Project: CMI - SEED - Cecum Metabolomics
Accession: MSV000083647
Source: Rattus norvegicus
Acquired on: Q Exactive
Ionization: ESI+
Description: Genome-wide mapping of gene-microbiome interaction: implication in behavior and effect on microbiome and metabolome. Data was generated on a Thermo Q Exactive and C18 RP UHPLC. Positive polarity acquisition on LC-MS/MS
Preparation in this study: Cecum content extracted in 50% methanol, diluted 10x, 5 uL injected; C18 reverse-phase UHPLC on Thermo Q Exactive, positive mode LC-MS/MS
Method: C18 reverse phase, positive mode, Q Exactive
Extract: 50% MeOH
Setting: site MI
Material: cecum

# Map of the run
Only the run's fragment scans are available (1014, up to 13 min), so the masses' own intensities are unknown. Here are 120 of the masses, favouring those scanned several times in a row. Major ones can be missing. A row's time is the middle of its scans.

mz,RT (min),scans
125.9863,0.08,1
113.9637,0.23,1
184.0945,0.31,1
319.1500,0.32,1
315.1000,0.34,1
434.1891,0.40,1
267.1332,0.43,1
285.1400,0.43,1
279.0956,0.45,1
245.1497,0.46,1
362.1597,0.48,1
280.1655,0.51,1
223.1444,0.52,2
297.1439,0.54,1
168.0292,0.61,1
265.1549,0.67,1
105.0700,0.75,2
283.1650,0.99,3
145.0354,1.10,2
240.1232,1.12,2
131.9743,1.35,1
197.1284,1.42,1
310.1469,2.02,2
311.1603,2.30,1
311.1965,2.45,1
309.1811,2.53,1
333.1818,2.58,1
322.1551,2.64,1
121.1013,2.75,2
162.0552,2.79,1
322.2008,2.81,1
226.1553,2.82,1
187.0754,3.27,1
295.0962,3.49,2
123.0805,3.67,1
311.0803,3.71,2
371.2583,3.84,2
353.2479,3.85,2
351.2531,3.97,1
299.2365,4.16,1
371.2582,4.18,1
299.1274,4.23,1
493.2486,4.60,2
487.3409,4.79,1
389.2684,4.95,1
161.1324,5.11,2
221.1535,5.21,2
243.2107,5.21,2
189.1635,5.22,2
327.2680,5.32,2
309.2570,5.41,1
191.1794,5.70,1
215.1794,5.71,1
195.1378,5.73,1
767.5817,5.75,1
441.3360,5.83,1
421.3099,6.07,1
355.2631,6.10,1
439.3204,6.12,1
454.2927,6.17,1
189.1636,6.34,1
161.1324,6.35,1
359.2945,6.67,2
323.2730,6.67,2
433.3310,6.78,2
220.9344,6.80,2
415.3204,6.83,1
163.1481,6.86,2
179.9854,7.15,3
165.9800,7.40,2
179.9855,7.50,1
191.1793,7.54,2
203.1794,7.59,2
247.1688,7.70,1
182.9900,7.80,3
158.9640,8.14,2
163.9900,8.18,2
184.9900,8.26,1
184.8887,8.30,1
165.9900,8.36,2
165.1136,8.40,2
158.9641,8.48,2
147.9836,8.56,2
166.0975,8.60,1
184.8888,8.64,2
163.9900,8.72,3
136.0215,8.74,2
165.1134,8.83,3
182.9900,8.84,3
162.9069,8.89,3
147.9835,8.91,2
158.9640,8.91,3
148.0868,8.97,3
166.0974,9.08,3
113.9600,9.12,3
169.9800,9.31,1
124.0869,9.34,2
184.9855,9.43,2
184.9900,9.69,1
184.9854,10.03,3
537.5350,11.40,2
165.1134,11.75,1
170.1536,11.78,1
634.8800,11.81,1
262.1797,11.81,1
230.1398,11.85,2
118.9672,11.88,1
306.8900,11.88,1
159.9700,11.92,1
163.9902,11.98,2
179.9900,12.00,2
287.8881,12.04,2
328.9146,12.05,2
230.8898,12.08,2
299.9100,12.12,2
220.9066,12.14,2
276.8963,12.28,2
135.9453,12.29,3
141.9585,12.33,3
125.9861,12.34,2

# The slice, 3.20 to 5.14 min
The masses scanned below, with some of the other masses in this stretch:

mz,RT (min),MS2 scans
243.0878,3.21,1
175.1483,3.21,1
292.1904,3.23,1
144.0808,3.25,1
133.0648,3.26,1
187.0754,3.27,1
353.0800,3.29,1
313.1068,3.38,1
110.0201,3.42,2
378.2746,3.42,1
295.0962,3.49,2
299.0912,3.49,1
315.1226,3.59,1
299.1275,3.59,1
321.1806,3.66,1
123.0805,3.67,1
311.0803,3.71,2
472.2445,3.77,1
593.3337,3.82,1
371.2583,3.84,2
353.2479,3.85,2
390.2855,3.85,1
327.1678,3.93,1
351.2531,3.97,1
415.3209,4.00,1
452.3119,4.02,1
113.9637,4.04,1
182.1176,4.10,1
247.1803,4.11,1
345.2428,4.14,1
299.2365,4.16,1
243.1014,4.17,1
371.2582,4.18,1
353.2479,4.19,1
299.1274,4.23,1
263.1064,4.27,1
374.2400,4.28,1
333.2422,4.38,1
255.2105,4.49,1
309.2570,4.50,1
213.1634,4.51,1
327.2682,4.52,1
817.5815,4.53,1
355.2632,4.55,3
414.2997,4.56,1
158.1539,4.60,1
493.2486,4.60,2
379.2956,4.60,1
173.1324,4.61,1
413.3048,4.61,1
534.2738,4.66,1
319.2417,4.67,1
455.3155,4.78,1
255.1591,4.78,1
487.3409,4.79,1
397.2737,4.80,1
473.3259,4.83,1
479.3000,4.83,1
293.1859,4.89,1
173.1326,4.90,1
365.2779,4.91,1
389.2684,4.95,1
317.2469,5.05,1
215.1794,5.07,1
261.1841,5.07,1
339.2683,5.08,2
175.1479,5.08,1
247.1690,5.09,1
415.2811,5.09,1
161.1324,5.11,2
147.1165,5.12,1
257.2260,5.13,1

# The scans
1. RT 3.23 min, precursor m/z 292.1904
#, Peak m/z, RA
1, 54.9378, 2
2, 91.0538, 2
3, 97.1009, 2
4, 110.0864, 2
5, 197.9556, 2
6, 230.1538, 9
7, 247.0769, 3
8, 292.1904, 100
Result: C17H26NO3+; most likely C17H25NO3 as [M+H]+. No structure assigned. Confidence 0.95.
Annotated peaks: m/z 91.0538 C7H7+; m/z 97.1009 C7H13+ (C10H13NO3 lost); m/z 230.1538 C15H20NO+ (C2H6O2 lost); m/z 292.1904 precursor

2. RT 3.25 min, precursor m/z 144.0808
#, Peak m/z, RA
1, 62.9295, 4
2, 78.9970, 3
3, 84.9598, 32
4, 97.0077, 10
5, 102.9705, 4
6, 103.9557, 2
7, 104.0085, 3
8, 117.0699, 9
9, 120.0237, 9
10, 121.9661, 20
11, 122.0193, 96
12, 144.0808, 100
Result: Composition C10H10N+; not identified further. May be an in-source fragment. Much of the strong signal is not assigned to this ion.

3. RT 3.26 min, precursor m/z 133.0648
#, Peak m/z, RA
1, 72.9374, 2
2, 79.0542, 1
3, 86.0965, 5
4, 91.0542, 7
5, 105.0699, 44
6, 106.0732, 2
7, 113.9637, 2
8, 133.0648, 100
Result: Losses from the precursor: CO to 105.0699, C2H2O to 91.0542. Fragments with one fitting formula: 105.0699 C8H9+, 91.0542 C7H7+, 86.0965 C5H12N+.

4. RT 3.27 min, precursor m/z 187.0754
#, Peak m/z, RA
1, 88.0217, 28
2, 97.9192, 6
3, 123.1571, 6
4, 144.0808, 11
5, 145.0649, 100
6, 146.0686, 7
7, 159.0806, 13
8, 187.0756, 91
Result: Composition C12H11O2+; not identified further. Confidence 0.99.
Annotated peaks: m/z 145.0649 C10H9O+ (C2H2O lost); m/z 159.0806 C11H11O+ (CO lost); m/z 187.0756 precursor

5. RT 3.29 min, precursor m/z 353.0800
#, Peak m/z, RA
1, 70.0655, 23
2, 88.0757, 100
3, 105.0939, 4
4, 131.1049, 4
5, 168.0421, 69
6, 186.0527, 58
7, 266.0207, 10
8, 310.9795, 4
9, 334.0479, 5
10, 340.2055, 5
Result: Candidate ion formulas, none certain: C15H17N2O6S+ 0.81. Top candidate: [M+H]+ of C15H16N2O6S. Under C15H17N2O6S+: assigned ions: 88.0757 C4H10NO+, 70.0655 C4H8N+.

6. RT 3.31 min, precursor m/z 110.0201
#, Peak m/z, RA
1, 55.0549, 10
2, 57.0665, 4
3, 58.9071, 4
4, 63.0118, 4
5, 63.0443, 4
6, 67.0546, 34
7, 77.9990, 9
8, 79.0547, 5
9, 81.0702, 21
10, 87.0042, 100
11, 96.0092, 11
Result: Reads as inorganic or metal-containing ion. This scan alone may not settle the call. Confidence 0.90.

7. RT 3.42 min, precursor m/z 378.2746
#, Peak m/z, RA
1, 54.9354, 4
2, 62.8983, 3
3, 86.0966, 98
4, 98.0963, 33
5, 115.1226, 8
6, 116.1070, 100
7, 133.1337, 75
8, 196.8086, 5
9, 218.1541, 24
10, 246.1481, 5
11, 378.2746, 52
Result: C21H36N3O3+; most likely C21H35N3O3 as [M+H]+. No structure assigned. Confidence 0.98.
Annotated peaks: m/z 86.0966 C5H12N+; m/z 98.0963 C6H12N+; m/z 115.1226 C6H15N2+; m/z 116.1070 C6H14NO+; m/z 133.1337 C6H17N2O+; m/z 218.1541 C14H20NO+ (C7H16N2O2 lost); m/z 246.1481 C15H20NO2+ (C6H16N2O lost); m/z 378.2746 precursor

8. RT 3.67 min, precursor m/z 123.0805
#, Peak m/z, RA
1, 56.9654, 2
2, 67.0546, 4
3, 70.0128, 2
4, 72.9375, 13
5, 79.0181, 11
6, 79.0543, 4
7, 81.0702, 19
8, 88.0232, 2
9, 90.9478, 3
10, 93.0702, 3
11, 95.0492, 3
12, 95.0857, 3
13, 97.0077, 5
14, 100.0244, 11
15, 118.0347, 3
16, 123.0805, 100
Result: C8H11O+; most likely C8H10O as [M+H]+. No structure assigned. Confidence 0.99.
Annotated peaks: m/z 67.0546 C5H7+ (C3H4O lost); m/z 79.0181 C5H3O+ (C3H8 lost); m/z 79.0543 C6H7+ (C2H4O lost); m/z 81.0702 C6H9+ (C2H2O lost); m/z 93.0702 C7H9+ (CH2O lost); m/z 95.0492 C6H7O+ (C2H4 lost); m/z 95.0857 C7H11+ (CO lost); m/z 123.0805 precursor

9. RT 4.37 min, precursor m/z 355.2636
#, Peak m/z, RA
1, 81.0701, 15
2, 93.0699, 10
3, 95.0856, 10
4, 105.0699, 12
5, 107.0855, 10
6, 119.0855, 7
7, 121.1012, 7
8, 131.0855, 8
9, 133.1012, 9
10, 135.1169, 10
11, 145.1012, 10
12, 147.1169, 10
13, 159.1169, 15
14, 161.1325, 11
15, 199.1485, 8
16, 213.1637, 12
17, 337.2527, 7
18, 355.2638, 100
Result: Composition C24H35O2+; not identified further. Confidence 1.00.
Annotated peaks: m/z 81.0701 C6H9+; m/z 93.0699 C7H9+; m/z 95.0856 C7H11+; m/z 105.0699 C8H9+; m/z 107.0855 C8H11+; m/z 119.0855 C9H11+; m/z 121.1012 C9H13+; m/z 131.0855 C10H11+; m/z 133.1012 C10H13+; m/z 135.1169 C10H15+; m/z 145.1012 C11H13+; m/z 147.1169 C11H15+; m/z 159.1169 C12H15+ (C12H20O2 lost); m/z 161.1325 C12H17+ (C12H18O2 lost); m/z 199.1485 C15H19+ (C9H16O2 lost); m/z 213.1637 C16H21+ (C8H14O2 lost); m/z 337.2527 C24H33O+ (H2O lost); m/z 355.2638 precursor

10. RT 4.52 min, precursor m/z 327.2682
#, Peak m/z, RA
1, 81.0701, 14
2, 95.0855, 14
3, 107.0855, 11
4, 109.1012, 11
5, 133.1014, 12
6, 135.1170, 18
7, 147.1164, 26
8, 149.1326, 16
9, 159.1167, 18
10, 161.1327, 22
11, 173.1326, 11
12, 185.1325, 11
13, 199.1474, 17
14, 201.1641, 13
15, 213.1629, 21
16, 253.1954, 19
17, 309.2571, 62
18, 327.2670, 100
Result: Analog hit: Lithocholic acid | CC(CCC(=O)O)C1CCC2C3CCC4CC(O)CCC4(C)C3CCC12C | [M+H-2H2O]+ | delta -14.0157 | -CH2. 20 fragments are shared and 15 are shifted. That gives C23H35O+. The link is tentative.
Annotated peaks: m/z 81.0701 C6H9+; m/z 95.0855 C7H11+; m/z 107.0855 C8H11+; m/z 109.1012 C8H13+; m/z 133.1014 C10H13+ (C13H22O lost); m/z 135.1170 C10H15+ (C13H20O lost); m/z 147.1164 C11H15+ (C12H20O lost); m/z 149.1326 C11H17+ (C12H18O lost); m/z 159.1167 C12H15+ (C11H20O lost); m/z 161.1327 C12H17+ (C11H18O lost); m/z 173.1326 C13H17+ (C10H18O lost); m/z 185.1325 C14H17+ (C9H18O lost); m/z 199.1474 C15H19+ (C8H16O lost); m/z 201.1641 C15H21+ (C8H14O lost); m/z 213.1629 C16H21+ (C7H14O lost); m/z 253.1954 C19H25+ (C4H10O lost); m/z 309.2571 C23H33+ (H2O lost); m/z 327.2670 precursor

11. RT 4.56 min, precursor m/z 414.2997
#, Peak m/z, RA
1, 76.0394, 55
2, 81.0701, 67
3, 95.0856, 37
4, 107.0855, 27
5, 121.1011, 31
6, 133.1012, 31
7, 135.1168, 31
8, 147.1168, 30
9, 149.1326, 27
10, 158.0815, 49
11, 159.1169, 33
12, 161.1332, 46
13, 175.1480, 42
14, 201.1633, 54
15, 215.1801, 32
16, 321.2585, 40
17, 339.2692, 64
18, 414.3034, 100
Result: Putatively Glycoursodeoxycholic acid (C26H43NO5, [M+H-2H2O]+): CC(CCC(=O)NCC(=O)O)C1CCC2C3C(O)CC4CC(O)CCC4(C)C3CCC12C.
Annotated peaks: m/z 76.0394 C2H6NO2+; m/z 81.0701 C6H9+; m/z 95.0856 C7H11+; m/z 107.0855 C8H11+; m/z 121.1011 C9H13+; m/z 133.1012 C10H13+; m/z 135.1168 C10H15+; m/z 147.1168 C11H15+; m/z 149.1326 C11H17+; m/z 158.0815 C7H12NO3+; m/z 159.1169 C12H15+; m/z 161.1332 C12H17+; m/z 175.1480 C13H19+; m/z 201.1633 C15H21+; m/z 215.1801 C16H23+ (C10H17NO3 lost); m/z 321.2585 C24H33+ (C2H7NO3 lost); m/z 339.2692 C24H35O+ (C2H5NO2 lost); m/z 414.3034 precursor

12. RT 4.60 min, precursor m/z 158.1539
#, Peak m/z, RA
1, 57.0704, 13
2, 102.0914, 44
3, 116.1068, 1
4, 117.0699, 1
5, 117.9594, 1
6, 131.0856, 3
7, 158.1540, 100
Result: C9H20NO+; most likely C9H19NO as [M+H]+. No structure assigned. Confidence 0.98.
Annotated peaks: m/z 57.0704 C4H9+ (C5H11NO lost); m/z 102.0914 C5H12NO+ (C4H8 lost); m/z 158.1540 precursor

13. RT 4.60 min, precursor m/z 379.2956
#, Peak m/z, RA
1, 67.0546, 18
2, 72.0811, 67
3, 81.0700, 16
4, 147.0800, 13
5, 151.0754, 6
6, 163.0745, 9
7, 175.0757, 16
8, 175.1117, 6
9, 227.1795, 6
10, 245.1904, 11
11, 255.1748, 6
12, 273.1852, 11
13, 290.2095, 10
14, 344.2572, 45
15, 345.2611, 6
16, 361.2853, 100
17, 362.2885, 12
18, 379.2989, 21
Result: C22H39N2O3+; most likely C22H38N2O3 as [M+H]+. No structure assigned. Confidence 0.90.
Annotated peaks: m/z 67.0546 C5H7+; m/z 72.0811 C4H10N+; m/z 81.0700 C6H9+; m/z 147.0800 C10H11O+; m/z 151.0754 C9H11O2+; m/z 163.0745 C10H11O2+; m/z 175.0757 C11H11O2+; m/z 175.1117 C12H15O+; m/z 245.1904 C17H25O+ (C5H14N2O2 lost); m/z 361.2853 C22H37N2O2+ (H2O lost); m/z 379.2989 precursor

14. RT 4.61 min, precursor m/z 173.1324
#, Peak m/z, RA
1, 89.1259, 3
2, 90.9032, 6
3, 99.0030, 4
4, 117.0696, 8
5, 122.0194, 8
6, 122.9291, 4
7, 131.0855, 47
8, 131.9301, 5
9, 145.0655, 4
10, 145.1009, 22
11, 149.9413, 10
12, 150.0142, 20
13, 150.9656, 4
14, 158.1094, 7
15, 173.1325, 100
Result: Composition C13H17+; not identified further. Confidence 1.00.
Annotated peaks: m/z 117.0696 C9H9+ (C4H8 lost); m/z 131.0855 C10H11+ (C3H6 lost); m/z 145.1009 C11H13+ (C2H4 lost); m/z 158.1094 C12H14+•; m/z 173.1325 precursor
Possible structures (probability): 0.09 1,4,4-trimethyl-2,3-dihydronaphthalen-1-ol, CC1(C)CCC(C)(O)c2ccccc21 as [M+H-H2O]+; 0.06 1,1,6-Trimethyl-1,2-dihydronaphthalene, Cc1ccc2c(c1)C=CCC2(C)C as [M+H]+; 0.05 2-(5,6,7,8-tetrahydronaphthalen-2-yl)propan-2-ol, CC(C)(O)c1ccc2c(c1)CCCC2 as [M+H-H2O]+; 0.80 none of these

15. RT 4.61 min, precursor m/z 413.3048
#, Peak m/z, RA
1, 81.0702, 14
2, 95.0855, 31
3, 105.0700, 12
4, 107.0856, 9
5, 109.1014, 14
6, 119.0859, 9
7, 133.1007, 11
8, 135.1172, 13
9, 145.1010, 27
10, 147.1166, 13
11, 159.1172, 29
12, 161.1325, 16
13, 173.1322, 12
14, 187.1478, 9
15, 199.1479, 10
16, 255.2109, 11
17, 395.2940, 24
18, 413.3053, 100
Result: Composition C27H41O3+; not identified further. Confidence 1.00.
Annotated peaks: m/z 81.0702 C6H9+; m/z 95.0855 C7H11+; m/z 105.0700 C8H9+; m/z 107.0856 C8H11+; m/z 109.1014 C8H13+; m/z 119.0859 C9H11+; m/z 133.1007 C10H13+; m/z 135.1172 C10H15+; m/z 145.1010 C11H13+; m/z 147.1166 C11H15+; m/z 159.1172 C12H15+; m/z 161.1325 C12H17+; m/z 173.1322 C13H17+; m/z 187.1478 C14H19+; m/z 199.1479 C15H19+; m/z 255.2109 C19H27+ (C8H14O3 lost); m/z 395.2940 C27H39O2+ (H2O lost); m/z 413.3053 precursor

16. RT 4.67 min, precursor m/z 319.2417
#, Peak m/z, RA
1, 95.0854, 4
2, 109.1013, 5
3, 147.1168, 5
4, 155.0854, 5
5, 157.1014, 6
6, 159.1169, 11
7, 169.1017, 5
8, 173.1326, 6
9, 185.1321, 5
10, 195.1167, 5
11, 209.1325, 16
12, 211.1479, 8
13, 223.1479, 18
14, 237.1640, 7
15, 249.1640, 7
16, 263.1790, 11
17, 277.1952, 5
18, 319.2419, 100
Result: Composition C24H31+; not identified further. Another ion of the same compound would help confirm this. Confidence 0.92.
Annotated peaks: m/z 95.0854 C7H11+; m/z 109.1013 C8H13+; m/z 147.1168 C11H15+ (C13H16 lost); m/z 155.0854 C12H11+ (C12H20 lost); m/z 157.1014 C12H13+ (C12H18 lost); m/z 159.1169 C12H15+ (C12H16 lost); m/z 169.1017 C13H13+ (C11H18 lost); m/z 173.1326 C13H17+ (C11H14 lost); m/z 185.1321 C14H17+ (C10H14 lost); m/z 195.1167 C15H15+ (C9H16 lost); m/z 209.1325 C16H17+ (C8H14 lost); m/z 211.1479 C16H19+ (C8H12 lost); m/z 223.1479 C17H19+ (C7H12 lost); m/z 237.1640 C18H21+ (C6H10 lost); m/z 249.1640 C19H21+ (C5H10 lost); m/z 263.1790 C20H23+ (C4H8 lost); m/z 277.1952 C21H25+ (C3H6 lost); m/z 319.2419 precursor

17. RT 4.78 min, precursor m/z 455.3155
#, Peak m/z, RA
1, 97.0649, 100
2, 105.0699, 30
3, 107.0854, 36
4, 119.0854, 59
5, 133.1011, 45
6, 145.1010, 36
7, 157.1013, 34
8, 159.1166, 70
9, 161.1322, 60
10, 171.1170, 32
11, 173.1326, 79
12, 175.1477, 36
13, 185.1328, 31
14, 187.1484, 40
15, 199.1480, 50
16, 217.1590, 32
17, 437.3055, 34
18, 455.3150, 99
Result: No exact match. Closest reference: enoxolone, CC1(C(=O)O)CCC2(C)CCC3(C)C(=CC(=O)C4C5(C)CCC(O)C(C)(C)C5CCC43C)C2C1 ([M+H-H2O]+ 453.3363), shifted by +1.9793 (+O -CH2). (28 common, 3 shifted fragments) That gives C29H43O4+. The link is tentative.
Annotated peaks: m/z 97.0649 C6H9O+; m/z 105.0699 C8H9+; m/z 107.0854 C8H11+; m/z 119.0854 C9H11+; m/z 133.1011 C10H13+; m/z 145.1010 C11H13+; m/z 157.1013 C12H13+; m/z 159.1166 C12H15+; m/z 161.1322 C12H17+; m/z 171.1170 C13H15+; m/z 173.1326 C13H17+; m/z 175.1477 C13H19+; m/z 185.1328 C14H17+; m/z 187.1484 C14H19+; m/z 199.1480 C15H19+; m/z 217.1590 C15H21O+; m/z 437.3055 C29H41O3+ (H2O lost); m/z 455.3150 precursor

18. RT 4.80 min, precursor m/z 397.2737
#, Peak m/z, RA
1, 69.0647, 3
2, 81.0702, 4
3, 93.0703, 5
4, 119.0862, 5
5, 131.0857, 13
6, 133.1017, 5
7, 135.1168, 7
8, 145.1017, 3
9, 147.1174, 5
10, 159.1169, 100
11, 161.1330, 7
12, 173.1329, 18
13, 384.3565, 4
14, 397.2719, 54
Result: Tentative composition C26H37O3+. Confidence 0.53.
Annotated peaks: m/z 93.0703 C7H9+; m/z 119.0862 C9H11+; m/z 131.0857 C10H11+; m/z 133.1017 C10H13+; m/z 135.1168 C10H15+; m/z 147.1174 C11H15+; m/z 159.1169 C12H15+; m/z 161.1330 C12H17+; m/z 173.1329 C13H17+; m/z 397.2719 precursor

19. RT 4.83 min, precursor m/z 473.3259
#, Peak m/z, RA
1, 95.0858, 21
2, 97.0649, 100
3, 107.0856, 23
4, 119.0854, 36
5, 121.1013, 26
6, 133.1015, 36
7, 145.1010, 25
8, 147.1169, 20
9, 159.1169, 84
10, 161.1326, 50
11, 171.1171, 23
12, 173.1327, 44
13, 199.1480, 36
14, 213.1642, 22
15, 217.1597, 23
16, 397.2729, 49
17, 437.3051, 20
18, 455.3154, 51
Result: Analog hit: Asiatic Acid | CC1CCC2(C(=O)O)CCC3(C)C(=CCC4C5(C)CC(O)C(O)C(C)(CO)C5CCC43C)C2C1C | [M+H-H2O]+ | delta +1.9793 | +O -CH2. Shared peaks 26, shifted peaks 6. Ion formula C29H45O5+. The scaffold is a hypothesis.
Annotated peaks: m/z 95.0858 C7H11+; m/z 97.0649 C6H9O+; m/z 107.0856 C8H11+; m/z 119.0854 C9H11+; m/z 121.1013 C9H13+; m/z 133.1015 C10H13+; m/z 145.1010 C11H13+; m/z 147.1169 C11H15+; m/z 159.1169 C12H15+; m/z 161.1326 C12H17+; m/z 171.1171 C13H15+; m/z 173.1327 C13H17+; m/z 199.1480 C15H19+; m/z 213.1642 C16H21+; m/z 217.1597 C15H21O+; m/z 437.3051 C29H41O3+ (2 H2O lost); m/z 455.3154 C29H43O4+ (H2O lost)

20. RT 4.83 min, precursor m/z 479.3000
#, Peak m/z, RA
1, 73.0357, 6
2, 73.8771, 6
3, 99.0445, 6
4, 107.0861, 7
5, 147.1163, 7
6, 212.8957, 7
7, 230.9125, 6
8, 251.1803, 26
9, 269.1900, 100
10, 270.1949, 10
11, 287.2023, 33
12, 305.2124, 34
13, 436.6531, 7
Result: C27H43O7+; most likely C27H42O7 as [M+H]+. No structure assigned. Confidence 0.96.
Annotated peaks: m/z 99.0445 C5H7O2+; m/z 107.0861 C8H11+; m/z 147.1163 C11H15+; m/z 251.1803 C19H23+; m/z 269.1900 C19H25O+

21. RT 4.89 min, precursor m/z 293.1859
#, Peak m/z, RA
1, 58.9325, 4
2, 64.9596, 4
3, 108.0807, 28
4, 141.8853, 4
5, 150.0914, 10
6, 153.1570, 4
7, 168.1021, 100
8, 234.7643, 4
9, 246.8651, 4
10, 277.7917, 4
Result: Composition C16H25N2O3+; not identified further. Confidence 0.98.
Annotated peaks: m/z 108.0807 C7H10N+ (C9H15NO3 lost); m/z 150.0914 C9H12NO+ (C7H13NO2 lost); m/z 168.1021 C9H14NO2+ (C7H11NO lost)

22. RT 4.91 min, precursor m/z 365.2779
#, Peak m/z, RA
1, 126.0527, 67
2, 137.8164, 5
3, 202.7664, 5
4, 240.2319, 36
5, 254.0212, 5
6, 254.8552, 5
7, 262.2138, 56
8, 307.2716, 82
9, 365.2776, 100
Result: Lauramidopropyl betaine, CCCCCCCCCCCC(=O)NCCC[N+](C)(C)CC(=O)[O-] or a close isomer (C19H38N2O3, [M+Na]+). Confidence 0.94. Class: Carboxylic acids and derivatives.
Annotated peaks: m/z 126.0527 C4H9NNaO2+; m/z 240.2319 C15H30NO+ (C4H8NNaO2 lost); m/z 262.2138 C15H29NNaO+ (C4H9NO2 lost); m/z 307.2716 C17H36N2NaO+ (C2H2O2 lost); m/z 365.2776 precursor

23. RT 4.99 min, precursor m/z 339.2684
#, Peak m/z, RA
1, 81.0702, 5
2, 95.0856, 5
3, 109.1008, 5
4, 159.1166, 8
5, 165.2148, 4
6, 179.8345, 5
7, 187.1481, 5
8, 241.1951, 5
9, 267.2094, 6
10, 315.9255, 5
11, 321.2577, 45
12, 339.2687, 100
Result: Tentative composition C24H35O+. Confidence 0.59.
Annotated peaks: m/z 81.0702 C6H9+; m/z 95.0856 C7H11+; m/z 109.1008 C8H13+; m/z 159.1166 C12H15+ (C12H20O lost); m/z 187.1481 C14H19+ (C10H16O lost); m/z 241.1951 C18H25+ (C6H10O lost); m/z 321.2577 C24H33+ (H2O lost); m/z 339.2687 precursor

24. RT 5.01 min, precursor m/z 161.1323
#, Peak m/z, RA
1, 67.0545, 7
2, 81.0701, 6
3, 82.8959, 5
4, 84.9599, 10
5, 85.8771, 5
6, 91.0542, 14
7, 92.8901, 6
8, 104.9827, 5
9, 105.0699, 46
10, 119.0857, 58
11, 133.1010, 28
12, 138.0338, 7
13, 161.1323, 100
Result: Composition C12H17+; not identified further. Confidence 1.00.
Annotated peaks: m/z 67.0545 C5H7+ (C7H10 lost); m/z 81.0701 C6H9+ (C6H8 lost); m/z 91.0542 C7H7+ (C5H10 lost); m/z 105.0699 C8H9+ (C4H8 lost); m/z 119.0857 C9H11+ (C3H6 lost); m/z 133.1010 C10H13+ (C2H4 lost); m/z 161.1323 precursor

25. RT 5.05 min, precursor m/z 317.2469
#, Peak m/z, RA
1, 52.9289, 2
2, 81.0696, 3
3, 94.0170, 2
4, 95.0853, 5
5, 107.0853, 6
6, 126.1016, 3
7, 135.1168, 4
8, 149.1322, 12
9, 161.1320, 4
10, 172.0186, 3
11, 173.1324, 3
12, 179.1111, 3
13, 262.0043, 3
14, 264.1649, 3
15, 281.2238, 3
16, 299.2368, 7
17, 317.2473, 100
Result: Composition C21H33O2+; not identified further. Confidence 0.98.
Annotated peaks: m/z 81.0696 C6H9+; m/z 95.0853 C7H11+; m/z 107.0853 C8H11+; m/z 135.1168 C10H15+ (C11H18O2 lost); m/z 149.1322 C11H17+ (C10H16O2 lost); m/z 161.1320 C12H17+ (C9H16O2 lost); m/z 173.1324 C13H17+ (C8H16O2 lost); m/z 299.2368 C21H31O+ (H2O lost); m/z 317.2473 precursor
Possible structures for C21H32O2 [M+H]+ (probability): 0.09 C=CC12CCC(O)CC1=CCC1C2CCC2(C)C1CCC2(C)O; 0.07 Methylstenbolone, CC1=CC2(C)C(CCC3C2CCC2(C)C3CCC2(C)O)CC1=O; 0.06 pregnenolone, CC(=O)C1CCC2C3CC=C4CC(O)CCC4(C)C3CCC12C; 0.03 CC12CCC(O)CC1=CCC1C2CCC2(C)C(C3CO3)CCC12; 0.75 none of these

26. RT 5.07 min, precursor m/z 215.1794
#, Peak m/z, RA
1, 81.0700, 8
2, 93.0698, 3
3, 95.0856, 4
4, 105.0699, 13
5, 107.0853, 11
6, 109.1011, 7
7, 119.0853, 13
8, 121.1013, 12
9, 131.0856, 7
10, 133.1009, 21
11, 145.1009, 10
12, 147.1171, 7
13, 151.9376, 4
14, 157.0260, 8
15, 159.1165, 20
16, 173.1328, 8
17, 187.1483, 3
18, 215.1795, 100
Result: Composition C16H23+; not identified further. Confidence 1.00.
Annotated peaks: m/z 81.0700 C6H9+ (C10H14 lost); m/z 93.0698 C7H9+ (C9H14 lost); m/z 95.0856 C7H11+ (C9H12 lost); m/z 105.0699 C8H9+ (C8H14 lost); m/z 107.0853 C8H11+ (C8H12 lost); m/z 109.1011 C8H13+ (C8H10 lost); m/z 119.0853 C9H11+ (C7H12 lost); m/z 121.1013 C9H13+ (C7H10 lost); m/z 131.0856 C10H11+ (C6H12 lost); m/z 133.1009 C10H13+ (C6H10 lost); m/z 145.1009 C11H13+ (C5H10 lost); m/z 147.1171 C11H15+ (C5H8 lost); m/z 159.1165 C12H15+ (C4H8 lost); m/z 173.1328 C13H17+ (C3H6 lost); m/z 187.1483 C14H19+ (C2H4 lost); m/z 215.1795 precursor

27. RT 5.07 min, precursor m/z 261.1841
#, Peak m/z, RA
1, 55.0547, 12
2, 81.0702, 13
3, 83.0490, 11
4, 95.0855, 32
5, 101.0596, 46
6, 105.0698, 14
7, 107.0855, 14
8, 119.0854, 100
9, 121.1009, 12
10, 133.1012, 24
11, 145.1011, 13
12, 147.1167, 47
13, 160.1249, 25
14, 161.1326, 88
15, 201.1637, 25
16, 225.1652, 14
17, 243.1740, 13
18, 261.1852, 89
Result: Composition C17H25O2+; not identified further. Confidence 1.00.
Annotated peaks: m/z 55.0547 C4H7+; m/z 81.0702 C6H9+ (C11H16O2 lost); m/z 83.0490 C5H7O+ (C12H18O lost); m/z 95.0855 C7H11+ (C10H14O2 lost); m/z 101.0596 C5H9O2+ (C12H16 lost); m/z 105.0698 C8H9+ (C9H16O2 lost); m/z 107.0855 C8H11+ (C9H14O2 lost); m/z 119.0854 C9H11+ (C8H14O2 lost); m/z 121.1009 C9H13+ (C8H12O2 lost); m/z 133.1012 C10H13+ (C7H12O2 lost); m/z 145.1011 C11H13+ (C6H12O2 lost); m/z 147.1167 C11H15+ (C6H10O2 lost); m/z 160.1249 C12H16+•; m/z 161.1326 C12H17+ (C5H8O2 lost); m/z 201.1637 C15H21+ (C2H4O2 lost); m/z 243.1740 C17H23O+ (H2O lost); m/z 261.1852 precursor

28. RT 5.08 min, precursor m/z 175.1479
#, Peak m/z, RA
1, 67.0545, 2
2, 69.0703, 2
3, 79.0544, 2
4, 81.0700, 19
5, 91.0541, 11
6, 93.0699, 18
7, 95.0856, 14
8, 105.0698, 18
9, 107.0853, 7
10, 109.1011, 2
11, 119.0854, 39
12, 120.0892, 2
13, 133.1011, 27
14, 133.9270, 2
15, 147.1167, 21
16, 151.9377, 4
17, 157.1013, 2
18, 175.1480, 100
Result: Composition C13H19+; not identified further. Confidence 1.00.
Annotated peaks: m/z 67.0545 C5H7+ (C8H12 lost); m/z 79.0544 C6H7+ (C7H12 lost); m/z 81.0700 C6H9+ (C7H10 lost); m/z 91.0541 C7H7+ (C6H12 lost); m/z 93.0699 C7H9+ (C6H10 lost); m/z 95.0856 C7H11+ (C6H8 lost); m/z 105.0698 C8H9+ (C5H10 lost); m/z 107.0853 C8H11+ (C5H8 lost); m/z 109.1011 C8H13+ (C5H6 lost); m/z 119.0854 C9H11+ (C4H8 lost); m/z 133.1011 C10H13+ (C3H6 lost); m/z 147.1167 C11H15+ (C2H4 lost); m/z 175.1480 precursor

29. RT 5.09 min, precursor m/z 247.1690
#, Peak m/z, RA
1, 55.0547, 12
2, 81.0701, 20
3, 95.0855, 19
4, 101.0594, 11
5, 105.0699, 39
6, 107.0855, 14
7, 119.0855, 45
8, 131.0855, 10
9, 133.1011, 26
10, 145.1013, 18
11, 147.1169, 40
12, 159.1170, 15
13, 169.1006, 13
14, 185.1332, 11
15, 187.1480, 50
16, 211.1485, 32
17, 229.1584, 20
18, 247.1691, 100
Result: Composition C16H23O2+; not identified further. Confidence 1.00.
Annotated peaks: m/z 55.0547 C4H7+ (C12H16O2 lost); m/z 81.0701 C6H9+ (C10H14O2 lost); m/z 95.0855 C7H11+ (C9H12O2 lost); m/z 101.0594 C5H9O2+ (C11H14 lost); m/z 105.0699 C8H9+ (C8H14O2 lost); m/z 107.0855 C8H11+ (C8H12O2 lost); m/z 119.0855 C9H11+ (C7H12O2 lost); m/z 131.0855 C10H11+ (C6H12O2 lost); m/z 133.1011 C10H13+ (C6H10O2 lost); m/z 145.1013 C11H13+ (C5H10O2 lost); m/z 147.1169 C11H15+ (C5H8O2 lost); m/z 159.1170 C12H15+ (C4H8O2 lost); m/z 169.1006 C13H13+; m/z 185.1332 C14H17+ (C2H6O2 lost); m/z 187.1480 C14H19+ (C2H4O2 lost); m/z 211.1485 C16H19+ (2 H2O lost); m/z 229.1584 C16H21O+ (H2O lost); m/z 247.1691 precursor

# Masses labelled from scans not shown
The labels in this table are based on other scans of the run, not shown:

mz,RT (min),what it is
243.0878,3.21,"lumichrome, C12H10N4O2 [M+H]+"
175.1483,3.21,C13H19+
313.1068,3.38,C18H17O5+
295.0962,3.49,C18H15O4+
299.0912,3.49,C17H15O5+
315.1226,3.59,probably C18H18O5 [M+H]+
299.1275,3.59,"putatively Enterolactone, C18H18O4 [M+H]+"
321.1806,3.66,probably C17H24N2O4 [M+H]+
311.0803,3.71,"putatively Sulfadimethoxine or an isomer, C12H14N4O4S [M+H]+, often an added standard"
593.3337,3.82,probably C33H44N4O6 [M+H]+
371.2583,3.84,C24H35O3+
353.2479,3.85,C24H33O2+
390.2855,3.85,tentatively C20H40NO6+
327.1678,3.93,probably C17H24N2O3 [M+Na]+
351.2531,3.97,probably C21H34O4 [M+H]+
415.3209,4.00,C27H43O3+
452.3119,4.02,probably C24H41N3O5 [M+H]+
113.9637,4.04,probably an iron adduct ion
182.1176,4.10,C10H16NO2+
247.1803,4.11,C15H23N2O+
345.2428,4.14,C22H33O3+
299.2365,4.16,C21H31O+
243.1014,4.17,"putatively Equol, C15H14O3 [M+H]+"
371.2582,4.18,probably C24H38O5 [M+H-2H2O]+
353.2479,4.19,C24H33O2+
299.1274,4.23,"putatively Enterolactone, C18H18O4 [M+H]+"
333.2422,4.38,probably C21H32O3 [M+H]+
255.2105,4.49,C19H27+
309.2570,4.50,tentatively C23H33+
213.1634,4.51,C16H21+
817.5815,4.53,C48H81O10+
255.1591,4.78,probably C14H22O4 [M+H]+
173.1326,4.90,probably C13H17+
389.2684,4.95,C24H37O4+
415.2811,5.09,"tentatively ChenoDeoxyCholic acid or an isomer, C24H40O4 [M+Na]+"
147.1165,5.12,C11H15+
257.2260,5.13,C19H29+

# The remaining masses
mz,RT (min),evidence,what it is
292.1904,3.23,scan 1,probably C17H25NO3 [M+H]+
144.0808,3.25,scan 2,probably C10H10N+ (the spectrum may be mixed)
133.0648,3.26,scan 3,unlabelled
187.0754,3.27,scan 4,C12H11O2+
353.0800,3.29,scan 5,unlabelled
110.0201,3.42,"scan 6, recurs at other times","probably an inorganic or metal-containing ion (perhaps background, or a peak's tail)"
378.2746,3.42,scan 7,probably C21H35N3O3 [M+H]+
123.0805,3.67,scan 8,probably C8H10O [M+H]+
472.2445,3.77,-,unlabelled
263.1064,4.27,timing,probably [M+H-2H2O]+ of the molecule that gives 299.1274 (putatively Enterolactone)
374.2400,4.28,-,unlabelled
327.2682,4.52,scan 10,C23H35O+
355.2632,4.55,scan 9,C24H35O2+
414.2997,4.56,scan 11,"putatively Glycoursodeoxycholic acid, C26H43NO5 [M+H-2H2O]+"
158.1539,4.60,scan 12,probably C9H19NO [M+H]+
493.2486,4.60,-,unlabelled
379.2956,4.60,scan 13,probably C22H38N2O3 [M+H]+
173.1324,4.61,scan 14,C13H17+
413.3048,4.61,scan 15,C27H41O3+
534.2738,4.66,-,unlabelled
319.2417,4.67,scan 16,probably C24H31+
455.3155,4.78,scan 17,C29H43O4+
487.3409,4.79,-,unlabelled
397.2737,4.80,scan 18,tentatively C26H37O3+
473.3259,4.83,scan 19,C29H45O5+
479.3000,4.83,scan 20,probably C27H42O7 [M+H]+
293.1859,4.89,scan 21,C16H25N2O3+
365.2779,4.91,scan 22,"Lauramidopropyl betaine or an isomer, C19H38N2O3 [M+Na]+, usually a lab contaminant"
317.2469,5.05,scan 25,C21H33O2+
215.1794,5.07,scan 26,C16H23+
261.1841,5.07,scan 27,C17H25O2+
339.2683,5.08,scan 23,tentatively C24H35O+
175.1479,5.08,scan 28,C13H19+
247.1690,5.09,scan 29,C16H23O2+
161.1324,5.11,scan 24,C12H17+

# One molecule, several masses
- At 4.23 min, 2 masses probably come from one molecule, putatively Enterolactone (C18H18O4): 299.1274 [M+H]+ and 263.1064 [M+H-2H2O]+.